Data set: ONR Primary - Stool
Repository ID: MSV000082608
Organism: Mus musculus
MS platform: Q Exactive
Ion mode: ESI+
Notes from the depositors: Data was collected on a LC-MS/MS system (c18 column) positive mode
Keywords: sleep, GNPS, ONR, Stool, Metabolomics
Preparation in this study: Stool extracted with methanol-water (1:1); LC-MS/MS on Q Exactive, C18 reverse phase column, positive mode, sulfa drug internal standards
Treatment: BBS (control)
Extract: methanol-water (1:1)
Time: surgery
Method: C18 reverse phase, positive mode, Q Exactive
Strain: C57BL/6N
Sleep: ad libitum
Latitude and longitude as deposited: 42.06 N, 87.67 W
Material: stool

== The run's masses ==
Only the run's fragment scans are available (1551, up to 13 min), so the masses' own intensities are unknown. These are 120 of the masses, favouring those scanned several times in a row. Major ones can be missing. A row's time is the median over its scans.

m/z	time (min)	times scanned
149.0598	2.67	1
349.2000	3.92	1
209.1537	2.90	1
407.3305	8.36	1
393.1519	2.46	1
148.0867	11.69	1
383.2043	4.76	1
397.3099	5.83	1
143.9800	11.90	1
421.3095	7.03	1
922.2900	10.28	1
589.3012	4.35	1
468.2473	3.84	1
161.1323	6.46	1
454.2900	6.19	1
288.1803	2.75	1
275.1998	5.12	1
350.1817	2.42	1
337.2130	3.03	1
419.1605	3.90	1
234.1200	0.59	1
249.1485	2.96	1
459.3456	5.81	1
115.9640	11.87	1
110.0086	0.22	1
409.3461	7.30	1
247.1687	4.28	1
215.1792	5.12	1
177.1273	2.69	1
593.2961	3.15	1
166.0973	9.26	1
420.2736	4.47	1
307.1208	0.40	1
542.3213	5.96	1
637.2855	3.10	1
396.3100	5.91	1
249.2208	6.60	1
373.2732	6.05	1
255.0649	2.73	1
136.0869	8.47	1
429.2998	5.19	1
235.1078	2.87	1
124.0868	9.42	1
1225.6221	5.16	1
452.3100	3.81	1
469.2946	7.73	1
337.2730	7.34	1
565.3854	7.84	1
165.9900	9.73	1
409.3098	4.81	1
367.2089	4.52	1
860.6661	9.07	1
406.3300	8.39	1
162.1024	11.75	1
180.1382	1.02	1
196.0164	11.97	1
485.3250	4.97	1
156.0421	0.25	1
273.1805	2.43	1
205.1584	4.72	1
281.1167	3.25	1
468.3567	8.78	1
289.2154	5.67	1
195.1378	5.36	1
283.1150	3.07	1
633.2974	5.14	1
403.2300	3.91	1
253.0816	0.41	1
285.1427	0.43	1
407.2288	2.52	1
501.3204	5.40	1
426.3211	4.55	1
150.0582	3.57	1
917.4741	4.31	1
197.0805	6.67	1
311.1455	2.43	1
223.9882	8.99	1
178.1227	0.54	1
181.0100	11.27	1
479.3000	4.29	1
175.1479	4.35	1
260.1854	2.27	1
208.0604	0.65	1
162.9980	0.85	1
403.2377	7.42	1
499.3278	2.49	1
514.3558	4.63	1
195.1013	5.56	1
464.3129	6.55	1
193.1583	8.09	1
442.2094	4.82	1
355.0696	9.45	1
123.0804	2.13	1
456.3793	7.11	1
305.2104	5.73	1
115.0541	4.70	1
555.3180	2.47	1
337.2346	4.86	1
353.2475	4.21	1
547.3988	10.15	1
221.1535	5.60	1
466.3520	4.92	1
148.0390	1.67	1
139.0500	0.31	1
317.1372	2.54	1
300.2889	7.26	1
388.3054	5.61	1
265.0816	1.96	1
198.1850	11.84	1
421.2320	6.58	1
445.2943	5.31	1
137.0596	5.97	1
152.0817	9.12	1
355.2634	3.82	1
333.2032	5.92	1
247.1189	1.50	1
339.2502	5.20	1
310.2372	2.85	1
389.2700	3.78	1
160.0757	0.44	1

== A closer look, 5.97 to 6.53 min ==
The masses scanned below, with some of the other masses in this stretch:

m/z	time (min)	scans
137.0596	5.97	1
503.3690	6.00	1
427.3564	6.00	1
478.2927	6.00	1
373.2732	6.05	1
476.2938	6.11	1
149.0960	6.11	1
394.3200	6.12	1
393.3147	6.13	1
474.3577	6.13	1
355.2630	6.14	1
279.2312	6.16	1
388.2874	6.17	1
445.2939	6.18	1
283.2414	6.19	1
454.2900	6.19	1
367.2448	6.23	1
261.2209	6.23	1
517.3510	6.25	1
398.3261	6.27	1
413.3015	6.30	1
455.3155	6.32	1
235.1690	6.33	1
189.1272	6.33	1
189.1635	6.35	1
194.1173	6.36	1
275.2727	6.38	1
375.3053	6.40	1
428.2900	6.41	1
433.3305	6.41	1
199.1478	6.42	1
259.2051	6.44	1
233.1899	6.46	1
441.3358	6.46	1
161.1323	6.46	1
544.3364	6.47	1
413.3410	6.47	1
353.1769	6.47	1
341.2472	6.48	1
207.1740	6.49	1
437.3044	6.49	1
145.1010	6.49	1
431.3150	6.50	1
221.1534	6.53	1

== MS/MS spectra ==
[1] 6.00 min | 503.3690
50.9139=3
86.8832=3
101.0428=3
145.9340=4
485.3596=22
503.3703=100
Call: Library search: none. Ranked ion formulas (unconfirmed): C26H51N2O7+ 0.72. The first would be C26H50N2O7 as [M+H]+. Mass differences fit H2O to 485.3596.

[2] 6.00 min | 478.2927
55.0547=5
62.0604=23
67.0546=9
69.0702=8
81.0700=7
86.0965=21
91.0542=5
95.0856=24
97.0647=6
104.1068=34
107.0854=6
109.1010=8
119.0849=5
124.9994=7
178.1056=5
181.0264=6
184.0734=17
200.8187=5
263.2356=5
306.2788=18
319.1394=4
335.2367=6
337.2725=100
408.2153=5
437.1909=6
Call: Ion formula C23H45NO7P+; adduct and structure open. Confidence 1.00. Class: Glycerophospholipids.
Annotated peaks: 55.0547: C4H7+; 62.0604: C2H8NO+; 67.0546: C5H7+; 69.0702: C5H9+; 81.0700: C6H9+; 86.0965: C5H12N+; 91.0542: C7H7+; 95.0856: C7H11+; 97.0647: C6H9O+; 104.1068: C5H14NO+; 107.0854: C8H11+; 109.1010: C8H13+; 119.0849: C9H11+; 124.9994: C2H6O4P+; 181.0264: C5H10O5P+; 184.0734: C5H15NO4P+; 306.2788: C20H36NO+; 337.2725: C21H37O3+; 408.2153: C18H35NO7P+ (loss of C5H10)

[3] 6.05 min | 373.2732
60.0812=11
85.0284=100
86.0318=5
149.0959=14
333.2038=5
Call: Ion formula C24H37O3+; adduct and structure open. Confidence 0.92.
Annotated peaks: 85.0284: C4H5O2+; 149.0959: C10H13O+

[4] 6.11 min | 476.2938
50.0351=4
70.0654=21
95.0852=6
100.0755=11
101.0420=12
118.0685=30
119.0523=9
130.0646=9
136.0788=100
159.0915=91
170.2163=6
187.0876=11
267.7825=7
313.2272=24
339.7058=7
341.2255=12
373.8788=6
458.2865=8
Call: Likely formula C26H41N3O3S ([M+H]+, ion C26H42N3O3S+). Confidence 0.94. Class: Carboxylic acids and derivatives.
Chance of each structure for C26H41N3O3S [M+H]+: CCCCCCCCCC(=O)NC(Cc1c[nH]c2ccccc12)C(=O)NC(CO)CCSC (in silico) 17%; not listed 83%
Annotated peaks: 70.0654: C4H8N+; 95.0852: C7H11+; 100.0755: C5H10NO+; 101.0420: C5H9S+; 118.0685: C5H12NS+; 119.0523: C5H11OS+; 130.0646: C9H8N+; 136.0788: C5H14NOS+; 159.0915: C10H11N2+; 313.2272: C20H29N2O+; 341.2255: C18H33N2O2S+

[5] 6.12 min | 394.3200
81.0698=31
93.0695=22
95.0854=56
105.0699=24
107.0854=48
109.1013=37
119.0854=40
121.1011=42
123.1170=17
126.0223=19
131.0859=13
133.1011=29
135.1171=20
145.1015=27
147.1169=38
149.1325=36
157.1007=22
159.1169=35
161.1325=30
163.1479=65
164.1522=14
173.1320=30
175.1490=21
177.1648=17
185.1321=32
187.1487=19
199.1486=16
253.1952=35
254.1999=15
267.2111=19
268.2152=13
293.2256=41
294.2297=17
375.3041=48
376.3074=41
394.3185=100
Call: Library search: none. No confident formula. Low-mass fragments fit 173.1320 C13H17+, 163.1479 C12H19+, 161.1325 C12H17+, 159.1169 C12H15+, 157.1007 C12H13+, 149.1325 C11H17+, 147.1169 C11H15+, 145.1015 C11H13+, 135.1171 C10H15+, 133.1011 C10H13+, 131.0859 C10H11+, 123.1170 C9H15+, 121.1011 C9H13+, 119.0854 C9H11+, 109.1013 C8H13+, 107.0854 C8H11+, 105.0699 C8H9+, 95.0854 C7H11+, 93.0695 C7H9+, 81.0698 C6H9+.

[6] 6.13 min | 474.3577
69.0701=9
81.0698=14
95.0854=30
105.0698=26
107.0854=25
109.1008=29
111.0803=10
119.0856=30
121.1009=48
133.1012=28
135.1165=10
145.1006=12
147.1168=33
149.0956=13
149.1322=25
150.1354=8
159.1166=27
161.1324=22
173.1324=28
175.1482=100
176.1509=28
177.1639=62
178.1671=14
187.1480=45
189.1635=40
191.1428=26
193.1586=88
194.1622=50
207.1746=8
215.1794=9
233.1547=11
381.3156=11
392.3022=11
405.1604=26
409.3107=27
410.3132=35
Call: Best ion formula, uncertain: C29H48NO4+. This ion alone may not settle the call. Confidence 0.71.
Annotated peaks: 69.0701: C5H9+; 81.0698: C6H9+; 95.0854: C7H11+; 105.0698: C8H9+; 107.0854: C8H11+; 109.1008: C8H13+; 111.0803: C7H11O+; 119.0856: C9H11+; 121.1009: C9H13+; 133.1012: C10H13+; 135.1165: C10H15+; 145.1006: C11H13+; 147.1168: C11H15+; 149.0956: C10H13O+; 149.1322: C11H17+; 159.1166: C12H15+; 161.1324: C12H17+; 173.1324: C13H17+; 175.1482: C13H19+; 177.1639: C13H21+; 187.1480: C14H19+; 189.1635: C14H21+; 191.1428: C13H19O+; 193.1586: C13H21O+; 207.1746: C14H23O+; 215.1794: C16H23+; 381.3156: C27H41O+ (loss of C2H7NO3); 409.3107: C28H41O2+

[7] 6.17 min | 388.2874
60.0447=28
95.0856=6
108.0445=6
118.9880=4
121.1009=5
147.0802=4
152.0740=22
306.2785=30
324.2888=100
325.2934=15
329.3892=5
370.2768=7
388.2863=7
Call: Ion C21H42NO3S+; neutral C21H41NO3S, RDBE 2; structure open.
Annotated peaks: 60.0447: C2H6NO+; 95.0856: C7H11+; 108.0445: C6H6NO+; 121.1009: C9H13+; 147.0802: C10H11O+; 152.0740: C5H14NO2S+; 306.2785: C20H36NO+; 324.2888: C20H38NO2+ (loss of CH4OS); 370.2768: C21H40NO2S+ (loss of H2O); 388.2863: C21H42NO3S+ precursor

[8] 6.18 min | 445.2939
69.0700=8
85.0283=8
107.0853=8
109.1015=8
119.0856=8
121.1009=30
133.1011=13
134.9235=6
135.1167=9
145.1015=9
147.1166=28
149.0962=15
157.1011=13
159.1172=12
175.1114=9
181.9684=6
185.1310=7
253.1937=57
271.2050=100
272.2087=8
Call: Likely formula C27H40O5 ([M+H]+, ion C27H41O5+). Confidence 0.94. Class: Steroids and steroid derivatives.
Annotated peaks: 69.0700: C5H9+; 85.0283: C4H5O2+; 107.0853: C8H11+; 109.1015: C8H13+; 119.0856: C9H11+; 121.1009: C9H13+; 133.1011: C10H13+; 135.1167: C10H15+; 145.1015: C11H13+; 147.1166: C11H15+; 149.0962: C10H13O+; 157.1011: C12H13+; 159.1172: C12H15+; 175.1114: C12H15O+; 271.2050: C19H27O+

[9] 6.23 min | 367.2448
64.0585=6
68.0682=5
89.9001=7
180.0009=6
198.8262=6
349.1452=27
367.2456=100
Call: Best ion formula, uncertain: C19H36NaO5+. This ion alone may not settle the call.

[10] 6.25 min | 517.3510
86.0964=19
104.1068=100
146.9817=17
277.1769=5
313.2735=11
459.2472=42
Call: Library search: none. No confident formula. Low-mass fragments fit 104.1068 C5H14NO+, 86.0964 C5H12N+.

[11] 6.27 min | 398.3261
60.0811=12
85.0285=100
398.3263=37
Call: Ion formula C23H44NO4+; adduct and structure open. Confidence 1.00. Class: Fatty Acyls.
Annotated peaks: 60.0811: C3H10N+; 85.0285: C4H5O2+; 398.3263: C23H44NO4+ precursor

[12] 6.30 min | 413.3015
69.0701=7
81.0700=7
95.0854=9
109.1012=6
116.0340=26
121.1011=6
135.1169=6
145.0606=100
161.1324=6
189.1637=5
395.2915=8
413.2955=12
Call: Likely formula C22H40N2O5 ([M+H]+, ion C22H41N2O5+). Confidence 0.73. Class: Carboxylic acids and derivatives. This scan alone may not settle the call.
Annotated peaks: 69.0701: C5H9+; 81.0700: C6H9+; 95.0854: C7H11+; 109.1012: C8H13+; 116.0340: C4H6NO3+; 121.1011: C9H13+; 135.1169: C10H15+; 145.0606: C5H9N2O3+; 161.1324: C12H17+; 189.1637: C14H21+; 395.2915: C22H39N2O4+ (loss of H2O)

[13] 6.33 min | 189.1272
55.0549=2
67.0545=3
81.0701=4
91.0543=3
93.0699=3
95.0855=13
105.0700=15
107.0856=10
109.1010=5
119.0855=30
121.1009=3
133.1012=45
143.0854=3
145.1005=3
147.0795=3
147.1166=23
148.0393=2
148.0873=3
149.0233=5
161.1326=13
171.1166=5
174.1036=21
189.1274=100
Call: Ion formula C13H17O+; adduct and structure open. Confidence 1.00.
Annotated peaks: 55.0549: C4H7+; 67.0545: C5H7+; 81.0701: C6H9+; 91.0543: C7H7+ (loss of C6H10O); 93.0699: C7H9+ (loss of C6H8O); 95.0855: C7H11+ (loss of C6H6O); 105.0700: C8H9+ (loss of C5H8O); 107.0856: C8H11+ (loss of C5H6O); 109.1010: C8H13+ (loss of C5H4O); 119.0855: C9H11+ (loss of C4H6O); 121.1009: C9H13+ (loss of C4H4O); 133.1012: C10H13+ (loss of C3H4O); 143.0854: C11H11+ (loss of C2H6O); 145.1005: C11H13+ (loss of C2H4O); 147.0795: C10H11O+ (loss of C3H6); 147.1166: C11H15+ (loss of C2H2O); 161.1326: C12H17+ (loss of CO); 171.1166: C13H15+ (loss of H2O); 174.1036: C12H14O+•; 189.1274: C13H17O+ precursor

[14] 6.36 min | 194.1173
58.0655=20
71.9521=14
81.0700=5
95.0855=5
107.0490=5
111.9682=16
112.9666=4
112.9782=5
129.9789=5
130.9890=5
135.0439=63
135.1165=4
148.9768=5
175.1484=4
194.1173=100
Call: Likely formula C11H16NO2 ([M]+, ion C11H16NO2+). Confidence 0.79.
Chance of each structure for C11H16NO2 [M]+: (4-carboxyphenyl)methyl-trimethylazanium, C[N+](C)(C)Cc1ccc(C(=O)O)cc1 48%; (3-carboxyphenyl)methyl-trimethylazanium, C[N+](C)(C)Cc1cccc(C(=O)O)c1 3%; not listed 49%
Annotated peaks: 58.0655: C3H8N+; 81.0700: C6H9+; 95.0855: C7H11+ (loss of C4H5NO2); 107.0490: C7H7O+ (loss of C4H9NO); 135.0439: C8H7O2+ (loss of C3H9N); 135.1165: C10H15+ (loss of CHNO2); 194.1173: C11H16NO2+ precursor

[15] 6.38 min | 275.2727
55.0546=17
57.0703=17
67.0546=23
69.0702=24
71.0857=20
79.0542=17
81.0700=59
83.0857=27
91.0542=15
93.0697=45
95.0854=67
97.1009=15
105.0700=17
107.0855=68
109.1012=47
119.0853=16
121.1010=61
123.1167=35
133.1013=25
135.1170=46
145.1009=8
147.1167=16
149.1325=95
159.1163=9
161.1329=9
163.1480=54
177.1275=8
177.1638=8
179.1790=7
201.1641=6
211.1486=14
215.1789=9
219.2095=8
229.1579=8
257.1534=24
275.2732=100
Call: Ion formula C20H35+; adduct and structure open. Confidence 1.00.
Annotated peaks: 55.0546: C4H7+; 57.0703: C4H9+; 67.0546: C5H7+; 69.0702: C5H9+; 71.0857: C5H11+; 79.0542: C6H7+; 81.0700: C6H9+; 83.0857: C6H11+; 91.0542: C7H7+; 93.0697: C7H9+; 95.0854: C7H11+; 97.1009: C7H13+; 105.0700: C8H9+; 107.0855: C8H11+; 109.1012: C8H13+; 119.0853: C9H11+; 121.1010: C9H13+; 123.1167: C9H15+; 133.1013: C10H13+; 135.1170: C10H15+; 147.1167: C11H15+; 149.1325: C11H17+; 161.1329: C12H17+; 163.1480: C12H19+; 177.1638: C13H21+ (loss of C7H14); 179.1790: C13H23+ (loss of C7H12); 275.2732: C20H35+ precursor

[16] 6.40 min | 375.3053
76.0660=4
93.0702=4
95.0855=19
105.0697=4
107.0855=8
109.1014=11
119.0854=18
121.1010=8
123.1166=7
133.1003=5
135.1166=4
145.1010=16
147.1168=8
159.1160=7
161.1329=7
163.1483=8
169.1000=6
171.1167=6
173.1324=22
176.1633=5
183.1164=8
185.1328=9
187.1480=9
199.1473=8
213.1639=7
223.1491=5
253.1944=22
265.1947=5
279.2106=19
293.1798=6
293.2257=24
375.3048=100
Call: Best ion formula, uncertain: C28H39+. Confidence 0.63.
Annotated peaks: 93.0702: C7H9+; 95.0855: C7H11+; 105.0697: C8H9+; 107.0855: C8H11+; 109.1014: C8H13+; 119.0854: C9H11+; 121.1010: C9H13+; 123.1166: C9H15+; 133.1003: C10H13+; 135.1166: C10H15+; 145.1010: C11H13+; 147.1168: C11H15+; 159.1160: C12H15+; 161.1329: C12H17+; 163.1483: C12H19+; 171.1167: C13H15+; 173.1324: C13H17+; 183.1164: C14H15+; 185.1328: C14H17+; 187.1480: C14H19+; 199.1473: C15H19+; 213.1639: C16H21+; 253.1944: C19H25+; 265.1947: C20H25+; 279.2106: C21H27+ (loss of C7H12); 293.2257: C22H29+ (loss of C6H10); 375.3048: C28H39+ precursor

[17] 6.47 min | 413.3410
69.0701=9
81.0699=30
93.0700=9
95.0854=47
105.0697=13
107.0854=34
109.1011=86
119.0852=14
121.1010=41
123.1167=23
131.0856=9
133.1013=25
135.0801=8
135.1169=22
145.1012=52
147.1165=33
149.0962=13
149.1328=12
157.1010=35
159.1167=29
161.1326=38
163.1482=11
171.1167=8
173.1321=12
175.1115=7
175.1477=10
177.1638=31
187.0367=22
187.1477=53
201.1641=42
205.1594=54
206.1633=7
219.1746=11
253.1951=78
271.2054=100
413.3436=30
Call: Likely formula C28H44O2 ([M+H]+, ion C28H45O2+). Confidence 0.71. Class: Steroids and steroid derivatives.
Chance of each structure for C28H44O2 [M+H]+: CC1CCC2(CC1)OC1CC3C4CC=C5CC(O)CCC5(C)C4CCC3(C)C1C2C 20%; not listed 80%
Annotated peaks: 69.0701: C5H9+; 81.0699: C6H9+; 93.0700: C7H9+; 95.0854: C7H11+; 105.0697: C8H9+; 107.0854: C8H11+; 109.1011: C8H13+; 119.0852: C9H11+; 121.1010: C9H13+; 123.1167: C9H15+; 131.0856: C10H11+; 133.1013: C10H13+; 135.0801: C9H11O+; 135.1169: C10H15+; 145.1012: C11H13+; 147.1165: C11H15+; 149.0962: C10H13O+; 149.1328: C11H17+; 157.1010: C12H13+; 159.1167: C12H15+; 161.1326: C12H17+; 163.1482: C12H19+; 171.1167: C13H15+; 173.1321: C13H17+; 175.1115: C12H15O+; 175.1477: C13H19+; 177.1638: C13H21+; 187.1477: C14H19+; 201.1641: C15H21+; 205.1594: C14H21O+; 219.1746: C15H23O+; 253.1951: C19H25+; 271.2054: C19H27O+; 413.3436: C28H45O2+ precursor

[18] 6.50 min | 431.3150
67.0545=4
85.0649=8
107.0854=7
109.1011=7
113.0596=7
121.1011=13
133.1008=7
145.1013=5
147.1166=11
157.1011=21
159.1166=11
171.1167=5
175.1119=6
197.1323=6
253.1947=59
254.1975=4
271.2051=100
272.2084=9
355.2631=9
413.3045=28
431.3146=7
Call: Level 3: related to the [M+H]+ ion of diosgenin, CC1CCC2(OC1)OC1CC3C4CC=C5CC(O)CCC5(C)C4CCC3(C)C1C2C, with +O (+15.9949 Da). 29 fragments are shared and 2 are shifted. Ion C27H43O4+, neutral C27H42O4. Reads as an extra oxygen (hydroxylated or oxidized form). Treat the relationship as a lead only.
Annotated peaks: 107.0854: C8H11+; 109.1011: C8H13+; 121.1011: C9H13+; 133.1008: C10H13+; 145.1013: C11H13+; 147.1166: C11H15+; 157.1011: C12H13+; 159.1166: C12H15+; 171.1167: C13H15+; 175.1119: C12H15O+; 197.1323: C15H17+; 253.1947: C19H25+; 271.2051: C19H27O+; 431.3146: C27H43O4+ precursor

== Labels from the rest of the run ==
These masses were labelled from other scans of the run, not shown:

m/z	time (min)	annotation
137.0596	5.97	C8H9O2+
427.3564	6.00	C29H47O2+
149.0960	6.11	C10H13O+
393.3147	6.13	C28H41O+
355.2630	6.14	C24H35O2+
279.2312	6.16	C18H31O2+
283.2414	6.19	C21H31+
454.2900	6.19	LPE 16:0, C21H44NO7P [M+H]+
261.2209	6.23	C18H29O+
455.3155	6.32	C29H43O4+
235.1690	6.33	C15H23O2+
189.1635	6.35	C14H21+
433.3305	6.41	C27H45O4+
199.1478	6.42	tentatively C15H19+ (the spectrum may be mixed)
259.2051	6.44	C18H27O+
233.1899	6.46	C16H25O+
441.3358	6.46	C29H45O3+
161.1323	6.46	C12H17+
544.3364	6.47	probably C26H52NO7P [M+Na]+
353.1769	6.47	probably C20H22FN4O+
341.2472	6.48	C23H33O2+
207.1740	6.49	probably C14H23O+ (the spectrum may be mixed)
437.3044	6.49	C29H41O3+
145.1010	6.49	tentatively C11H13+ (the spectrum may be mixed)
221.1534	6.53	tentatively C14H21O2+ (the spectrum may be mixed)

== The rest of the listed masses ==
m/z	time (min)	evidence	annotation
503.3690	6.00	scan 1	unknown
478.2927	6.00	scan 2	C23H45NO7P+
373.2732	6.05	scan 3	C24H37O3+
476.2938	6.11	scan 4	probably C26H41N3O3S [M+H]+
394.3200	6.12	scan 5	unknown
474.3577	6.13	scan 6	tentatively C29H48NO4+
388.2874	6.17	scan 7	C21H42NO3S+
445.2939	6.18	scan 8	probably C27H40O5 [M+H]+
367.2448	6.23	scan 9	tentatively C19H36NaO5+
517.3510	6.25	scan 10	unknown
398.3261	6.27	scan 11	C23H44NO4+
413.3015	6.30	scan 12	probably C22H40N2O5 [M+H]+
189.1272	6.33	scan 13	C13H17O+
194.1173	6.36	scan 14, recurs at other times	probably C11H16NO2 [M]+ (perhaps background, or a peak's tail)
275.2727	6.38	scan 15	C20H35+
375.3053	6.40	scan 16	tentatively C28H39+
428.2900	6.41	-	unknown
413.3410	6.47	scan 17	probably C28H44O2 [M+H]+
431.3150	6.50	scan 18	probably C27H42O4 [M+H]+